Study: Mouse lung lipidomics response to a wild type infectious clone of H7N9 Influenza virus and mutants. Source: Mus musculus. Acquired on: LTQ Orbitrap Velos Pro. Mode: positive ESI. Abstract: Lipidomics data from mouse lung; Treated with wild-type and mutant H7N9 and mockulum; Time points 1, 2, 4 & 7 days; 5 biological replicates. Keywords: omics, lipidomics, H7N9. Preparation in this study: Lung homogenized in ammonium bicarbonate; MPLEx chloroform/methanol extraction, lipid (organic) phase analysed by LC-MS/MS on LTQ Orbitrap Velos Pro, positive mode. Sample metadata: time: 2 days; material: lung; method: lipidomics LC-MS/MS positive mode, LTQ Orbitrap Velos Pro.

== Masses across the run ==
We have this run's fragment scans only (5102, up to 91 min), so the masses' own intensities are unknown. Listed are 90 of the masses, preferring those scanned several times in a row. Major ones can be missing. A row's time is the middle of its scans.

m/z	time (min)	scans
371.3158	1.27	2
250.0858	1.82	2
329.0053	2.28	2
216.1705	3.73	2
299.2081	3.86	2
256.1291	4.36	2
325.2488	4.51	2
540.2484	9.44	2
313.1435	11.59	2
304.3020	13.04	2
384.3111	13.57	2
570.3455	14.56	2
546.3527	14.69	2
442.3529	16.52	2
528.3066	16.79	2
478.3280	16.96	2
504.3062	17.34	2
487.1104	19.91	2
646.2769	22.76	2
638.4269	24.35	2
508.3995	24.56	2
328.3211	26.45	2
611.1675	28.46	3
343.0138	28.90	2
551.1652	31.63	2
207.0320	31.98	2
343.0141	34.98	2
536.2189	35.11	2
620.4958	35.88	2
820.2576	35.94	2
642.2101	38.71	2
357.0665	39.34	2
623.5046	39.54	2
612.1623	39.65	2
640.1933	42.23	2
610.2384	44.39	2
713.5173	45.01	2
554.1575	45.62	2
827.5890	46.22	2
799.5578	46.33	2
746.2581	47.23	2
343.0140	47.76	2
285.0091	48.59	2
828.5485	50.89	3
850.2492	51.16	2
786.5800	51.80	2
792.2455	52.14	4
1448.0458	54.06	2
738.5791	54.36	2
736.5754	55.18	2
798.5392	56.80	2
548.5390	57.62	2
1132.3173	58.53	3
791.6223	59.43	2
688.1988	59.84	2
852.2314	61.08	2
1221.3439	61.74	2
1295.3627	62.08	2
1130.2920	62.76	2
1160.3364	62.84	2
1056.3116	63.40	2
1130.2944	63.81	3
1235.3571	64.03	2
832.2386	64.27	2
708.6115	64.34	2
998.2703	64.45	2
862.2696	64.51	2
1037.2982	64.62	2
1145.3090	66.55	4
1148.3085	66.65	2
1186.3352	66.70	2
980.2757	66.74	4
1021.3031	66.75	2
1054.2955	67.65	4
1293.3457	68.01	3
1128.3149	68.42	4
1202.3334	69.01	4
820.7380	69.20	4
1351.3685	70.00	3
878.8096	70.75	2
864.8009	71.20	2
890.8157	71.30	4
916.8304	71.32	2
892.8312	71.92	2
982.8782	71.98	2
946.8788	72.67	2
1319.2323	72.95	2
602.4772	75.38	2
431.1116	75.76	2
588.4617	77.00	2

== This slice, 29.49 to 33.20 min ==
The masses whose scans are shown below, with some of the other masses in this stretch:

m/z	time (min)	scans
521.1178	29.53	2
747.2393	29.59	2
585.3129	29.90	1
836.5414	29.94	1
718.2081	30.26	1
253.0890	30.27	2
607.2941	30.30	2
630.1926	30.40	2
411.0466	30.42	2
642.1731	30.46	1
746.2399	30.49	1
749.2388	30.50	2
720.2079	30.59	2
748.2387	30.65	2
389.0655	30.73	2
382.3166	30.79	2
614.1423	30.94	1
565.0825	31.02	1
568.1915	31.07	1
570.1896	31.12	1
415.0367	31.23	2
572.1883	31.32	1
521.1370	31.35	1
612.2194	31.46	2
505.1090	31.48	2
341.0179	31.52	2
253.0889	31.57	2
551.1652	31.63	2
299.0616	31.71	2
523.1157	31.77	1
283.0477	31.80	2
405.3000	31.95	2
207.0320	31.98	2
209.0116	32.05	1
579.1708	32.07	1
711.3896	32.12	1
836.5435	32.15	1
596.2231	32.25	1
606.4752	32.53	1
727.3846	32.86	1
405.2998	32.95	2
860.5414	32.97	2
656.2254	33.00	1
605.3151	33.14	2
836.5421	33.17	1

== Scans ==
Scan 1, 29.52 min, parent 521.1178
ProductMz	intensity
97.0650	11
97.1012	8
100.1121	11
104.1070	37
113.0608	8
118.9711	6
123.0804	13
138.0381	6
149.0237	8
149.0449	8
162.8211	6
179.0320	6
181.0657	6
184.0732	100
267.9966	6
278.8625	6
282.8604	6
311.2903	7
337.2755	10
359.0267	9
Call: Fragments with one fitting formula: 123.0804 C8H11O+, 104.1070 C5H14NO+, 100.1121 C6H14N+, 97.1012 C7H13+, 97.0650 C6H9O+. Commonly read as 104.1070 (choline), though other structures fit. Formula: undetermined. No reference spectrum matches.

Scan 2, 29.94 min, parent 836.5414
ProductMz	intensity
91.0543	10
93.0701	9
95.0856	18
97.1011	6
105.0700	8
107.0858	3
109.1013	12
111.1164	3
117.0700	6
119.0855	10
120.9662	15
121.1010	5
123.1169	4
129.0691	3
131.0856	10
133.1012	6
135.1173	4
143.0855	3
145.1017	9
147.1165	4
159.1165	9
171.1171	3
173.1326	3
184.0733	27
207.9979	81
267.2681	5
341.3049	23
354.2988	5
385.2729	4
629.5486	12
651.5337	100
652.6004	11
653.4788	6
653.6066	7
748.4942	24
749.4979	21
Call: phosphatidylserine; PS 40:6; C46H78NO10P; [M+H]+.
Peaks: 748.4942: C42H71NO8P+ (loss of C4H8O2); 653.4788: C41H65O6+; 652.6004: C44H78NO2+; 629.5486: C41H73O4+; 341.3049: C21H41O3+; 267.2681: C18H35O+; 159.1165: C12H15+; 147.1165: C11H15+; 145.1017: C11H13+; 133.1012: C10H13+; 131.0856: C10H11+; 123.1169: C9H15+; 121.1010: C9H13+; 119.0855: C9H11+; 117.0700: C9H9+; 109.1013: C8H13+; 105.0700: C8H9+; 97.1011: C7H13+; 95.0856: C7H11+; 93.0701: C7H9+; 91.0543: C7H7+

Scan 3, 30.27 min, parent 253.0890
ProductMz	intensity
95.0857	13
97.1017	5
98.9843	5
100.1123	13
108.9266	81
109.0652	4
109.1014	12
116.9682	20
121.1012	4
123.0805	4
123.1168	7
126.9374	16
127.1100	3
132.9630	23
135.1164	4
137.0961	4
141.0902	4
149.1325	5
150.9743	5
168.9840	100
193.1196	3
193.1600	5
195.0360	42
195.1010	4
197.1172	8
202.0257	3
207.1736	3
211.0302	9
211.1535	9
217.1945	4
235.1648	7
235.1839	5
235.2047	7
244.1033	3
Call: Fragments with one fitting formula: 123.1168 C9H15+, 109.1014 C8H13+, 97.1017 C7H13+, 95.0857 C7H11+. Formula: undetermined. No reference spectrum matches.

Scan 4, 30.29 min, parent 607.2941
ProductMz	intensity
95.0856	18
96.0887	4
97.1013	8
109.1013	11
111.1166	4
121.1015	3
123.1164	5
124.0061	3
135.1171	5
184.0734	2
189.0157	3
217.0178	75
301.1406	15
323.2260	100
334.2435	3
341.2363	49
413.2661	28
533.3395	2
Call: Fragments with one fitting formula: 109.1013 C8H13+, 97.1013 C7H13+, 95.0856 C7H11+. Formula: undetermined. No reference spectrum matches.

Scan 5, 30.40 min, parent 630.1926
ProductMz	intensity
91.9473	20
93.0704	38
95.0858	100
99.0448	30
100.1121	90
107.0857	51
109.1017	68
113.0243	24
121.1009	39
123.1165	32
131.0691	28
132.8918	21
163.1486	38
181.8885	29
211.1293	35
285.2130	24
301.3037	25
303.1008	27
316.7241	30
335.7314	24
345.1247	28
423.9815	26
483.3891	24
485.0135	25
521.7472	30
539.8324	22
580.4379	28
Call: Fragments with one fitting formula: 163.1486 C12H19+, 123.1165 C9H15+, 121.1009 C9H13+, 109.1017 C8H13+, 107.0857 C8H11+, 100.1121 C6H14N+, 99.0448 C5H7O2+, 95.0858 C7H11+, 93.0704 C7H9+. Formula: undetermined. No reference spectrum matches.

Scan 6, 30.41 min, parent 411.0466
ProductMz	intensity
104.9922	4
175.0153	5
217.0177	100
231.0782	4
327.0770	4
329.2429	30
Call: Likely inorganic or metal-containing ion. This scan alone may not settle the call.

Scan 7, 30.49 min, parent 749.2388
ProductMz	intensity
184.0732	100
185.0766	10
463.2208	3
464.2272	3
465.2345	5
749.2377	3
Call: Formula candidates: C34H41N2O17+ 0.47. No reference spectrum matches.

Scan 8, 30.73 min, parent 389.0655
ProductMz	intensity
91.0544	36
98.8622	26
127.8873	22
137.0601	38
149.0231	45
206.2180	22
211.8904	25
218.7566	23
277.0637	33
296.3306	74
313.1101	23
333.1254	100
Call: Fragments with one fitting formula: 137.0601 C8H9O2+, 91.0544 C7H7+. Commonly read as 91.0544 (benzyl or tropylium), though other structures fit. Formula: undetermined. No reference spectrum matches.

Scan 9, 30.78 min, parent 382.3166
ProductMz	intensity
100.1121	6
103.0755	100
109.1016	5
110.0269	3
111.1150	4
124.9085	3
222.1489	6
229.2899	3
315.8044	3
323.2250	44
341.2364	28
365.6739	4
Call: Fragments with one fitting formula: 103.0755 C5H11O2+, 100.1121 C6H14N+. Formula: undetermined. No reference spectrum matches.

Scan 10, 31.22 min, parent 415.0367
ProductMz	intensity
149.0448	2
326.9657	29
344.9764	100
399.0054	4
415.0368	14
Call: Likely inorganic or metal-containing ion.

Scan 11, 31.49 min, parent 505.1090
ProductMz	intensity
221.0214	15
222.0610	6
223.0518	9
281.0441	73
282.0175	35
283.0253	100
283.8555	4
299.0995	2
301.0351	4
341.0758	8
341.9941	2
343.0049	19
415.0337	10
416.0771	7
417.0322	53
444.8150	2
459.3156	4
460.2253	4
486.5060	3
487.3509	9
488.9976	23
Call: Likely siloxane background ion. This scan alone may not settle the call.

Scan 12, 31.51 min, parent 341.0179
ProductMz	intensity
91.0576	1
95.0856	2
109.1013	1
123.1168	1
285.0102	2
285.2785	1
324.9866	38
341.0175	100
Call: Formula candidates: C10H15O9P2+ 0.52. Top candidate: [M+H]+ of C10H14O9P2. Assuming C10H15O9P2+: fragment formulas: 324.9866 C9H11O9P2+, 95.0856 C7H11+. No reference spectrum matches.

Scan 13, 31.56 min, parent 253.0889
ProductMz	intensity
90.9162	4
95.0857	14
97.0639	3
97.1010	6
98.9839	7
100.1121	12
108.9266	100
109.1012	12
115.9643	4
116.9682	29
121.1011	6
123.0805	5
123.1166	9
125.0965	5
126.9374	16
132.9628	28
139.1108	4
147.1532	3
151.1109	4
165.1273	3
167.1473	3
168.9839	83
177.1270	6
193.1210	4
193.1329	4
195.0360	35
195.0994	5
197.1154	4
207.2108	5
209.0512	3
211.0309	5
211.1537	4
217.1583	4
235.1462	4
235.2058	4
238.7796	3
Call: Fragments with one fitting formula: 123.1166 C9H15+, 121.1011 C9H13+, 109.1012 C8H13+, 97.1010 C7H13+, 95.0857 C7H11+. Formula: undetermined. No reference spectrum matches.

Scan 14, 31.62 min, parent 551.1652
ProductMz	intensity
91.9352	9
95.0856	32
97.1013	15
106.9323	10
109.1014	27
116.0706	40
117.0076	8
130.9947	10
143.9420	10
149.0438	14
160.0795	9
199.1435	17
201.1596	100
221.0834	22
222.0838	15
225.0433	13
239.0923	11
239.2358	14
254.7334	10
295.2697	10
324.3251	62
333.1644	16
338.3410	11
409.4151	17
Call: Fragments with one fitting formula: 116.0706 C5H10NO2+, 109.1014 C8H13+, 97.1013 C7H13+, 95.0856 C7H11+. Formula: undetermined. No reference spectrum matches.

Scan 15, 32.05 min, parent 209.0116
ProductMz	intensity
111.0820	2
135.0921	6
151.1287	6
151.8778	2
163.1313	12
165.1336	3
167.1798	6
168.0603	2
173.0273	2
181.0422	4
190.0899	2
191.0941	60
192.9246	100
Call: Formula: undetermined. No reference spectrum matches.

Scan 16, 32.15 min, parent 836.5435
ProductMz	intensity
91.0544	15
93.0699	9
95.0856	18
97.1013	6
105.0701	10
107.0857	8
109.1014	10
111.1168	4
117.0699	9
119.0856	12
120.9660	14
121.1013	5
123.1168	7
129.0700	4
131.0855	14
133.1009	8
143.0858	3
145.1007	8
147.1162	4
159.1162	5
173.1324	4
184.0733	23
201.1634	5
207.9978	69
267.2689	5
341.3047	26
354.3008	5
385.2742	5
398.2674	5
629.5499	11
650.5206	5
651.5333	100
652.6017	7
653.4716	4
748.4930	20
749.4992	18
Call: PS 40:6, C46H78NO10P, [M+H]+; phosphatidylserine by its class-specific fragments.
Peaks: 748.4930: C42H71NO8P+ (loss of C4H8O2); 652.6017: C44H78NO2+; 629.5499: C41H73O4+; 385.2742: C25H37O3+; 354.3008: C21H40NO3+; 341.3047: C21H41O3+; 267.2689: C18H35O+; 201.1634: C15H21+; 159.1162: C12H15+; 147.1162: C11H15+; 145.1007: C11H13+; 133.1009: C10H13+; 131.0855: C10H11+; 123.1168: C9H15+; 121.1013: C9H13+; 119.0856: C9H11+; 117.0699: C9H9+; 111.1168: C8H15+; 109.1014: C8H13+; 107.0857: C8H11+; 105.0701: C8H9+; 97.1013: C7H13+; 95.0856: C7H11+; 93.0699: C7H9+; 91.0544: C7H7+

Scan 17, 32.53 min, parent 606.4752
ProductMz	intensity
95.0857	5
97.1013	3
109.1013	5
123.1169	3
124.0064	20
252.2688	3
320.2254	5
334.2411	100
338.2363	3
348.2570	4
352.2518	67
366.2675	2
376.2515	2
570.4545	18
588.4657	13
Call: Ion C33H68NO6S+, likely [M+H]+ of C33H67NO6S; structure open. Likely class: Fatty Acyls.
Possible structures for C33H67NO6S [M+H]+ (probability): CC(C)CCCCCCCCCCCC(O)C(=O)NC(CS(=O)(=O)O)C(O)CCCCCCCCCCCC(C)C (in silico) 7%; CCCCCCCCCCCCCCC(O)C(=O)NC(CS(=O)(=O)O)C(O)CCCCCCCCCCCCCC 4%; other 89%
Peaks: 588.4657: C33H66NO5S+ (loss of H2O); 570.4545: C33H64NO4S+ (loss of 2 H2O); 352.2518: C17H38NO4S+; 334.2411: C17H36NO3S+; 320.2254: C16H34NO3S+; 124.0064: C2H6NO3S+; 109.1013: C8H13+; 95.0857: C7H11+

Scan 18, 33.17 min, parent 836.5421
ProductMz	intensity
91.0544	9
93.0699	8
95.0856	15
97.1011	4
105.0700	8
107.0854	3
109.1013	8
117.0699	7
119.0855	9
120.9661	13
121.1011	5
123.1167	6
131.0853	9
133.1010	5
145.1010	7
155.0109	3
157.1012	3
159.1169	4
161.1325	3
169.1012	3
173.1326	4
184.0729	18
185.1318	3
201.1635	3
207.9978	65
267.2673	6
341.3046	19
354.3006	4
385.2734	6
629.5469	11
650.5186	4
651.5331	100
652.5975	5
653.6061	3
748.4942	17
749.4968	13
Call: Lipid: PS 40:6 (C46H78NO10P, [M+H]+).
Peaks: 748.4942: C42H71NO8P+ (loss of C4H8O2); 385.2734: C25H37O3+; 354.3006: C21H40NO3+; 341.3046: C21H41O3+; 267.2673: C18H35O+; 173.1326: C13H17+; 159.1169: C12H15+; 145.1010: C11H13+; 133.1010: C10H13+; 131.0853: C10H11+; 123.1167: C9H15+; 121.1011: C9H13+; 119.0855: C9H11+; 117.0699: C9H9+; 109.1013: C8H13+; 105.0700: C8H9+; 95.0856: C7H11+; 93.0699: C7H9+; 91.0544: C7H7+

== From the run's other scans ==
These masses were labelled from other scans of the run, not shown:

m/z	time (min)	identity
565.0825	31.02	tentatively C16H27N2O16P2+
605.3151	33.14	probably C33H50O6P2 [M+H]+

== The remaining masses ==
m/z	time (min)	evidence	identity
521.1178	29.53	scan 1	unknown
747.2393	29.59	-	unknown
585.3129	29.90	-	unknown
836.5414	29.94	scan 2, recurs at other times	PS 40:6, C46H78NO10P [M+H]+ (perhaps background, or a peak's tail)
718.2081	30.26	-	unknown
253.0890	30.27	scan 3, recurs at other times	unknown (perhaps background, or a peak's tail)
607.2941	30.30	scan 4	unknown
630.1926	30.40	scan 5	unknown
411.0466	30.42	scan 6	probably an inorganic or metal-containing ion
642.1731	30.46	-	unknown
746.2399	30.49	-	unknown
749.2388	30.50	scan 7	unknown
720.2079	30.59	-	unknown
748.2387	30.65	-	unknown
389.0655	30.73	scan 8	unknown
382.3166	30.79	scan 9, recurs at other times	unknown (perhaps background, or a peak's tail)
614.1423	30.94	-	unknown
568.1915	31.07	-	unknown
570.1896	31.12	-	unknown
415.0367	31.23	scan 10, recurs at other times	probably an inorganic or metal-containing ion (perhaps background, or a peak's tail)
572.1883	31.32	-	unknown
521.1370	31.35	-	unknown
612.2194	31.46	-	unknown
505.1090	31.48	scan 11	probably a siloxane background ion
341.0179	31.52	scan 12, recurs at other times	unknown (perhaps background, or a peak's tail)
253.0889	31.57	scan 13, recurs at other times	unknown (perhaps background, or a peak's tail)
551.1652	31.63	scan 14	unknown
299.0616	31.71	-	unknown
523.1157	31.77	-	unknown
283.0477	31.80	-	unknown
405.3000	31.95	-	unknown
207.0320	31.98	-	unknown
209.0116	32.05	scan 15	unknown
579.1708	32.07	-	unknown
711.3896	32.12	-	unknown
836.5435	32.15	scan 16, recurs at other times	PS 40:6, C46H78NO10P [M+H]+ (perhaps background, or a peak's tail)
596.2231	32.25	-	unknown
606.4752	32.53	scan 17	probably C33H67NO6S [M+H]+
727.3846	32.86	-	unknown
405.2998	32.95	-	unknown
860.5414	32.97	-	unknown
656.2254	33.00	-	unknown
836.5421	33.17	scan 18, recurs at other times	PS 40:6, C46H78NO10P [M+H]+ (perhaps background, or a peak's tail)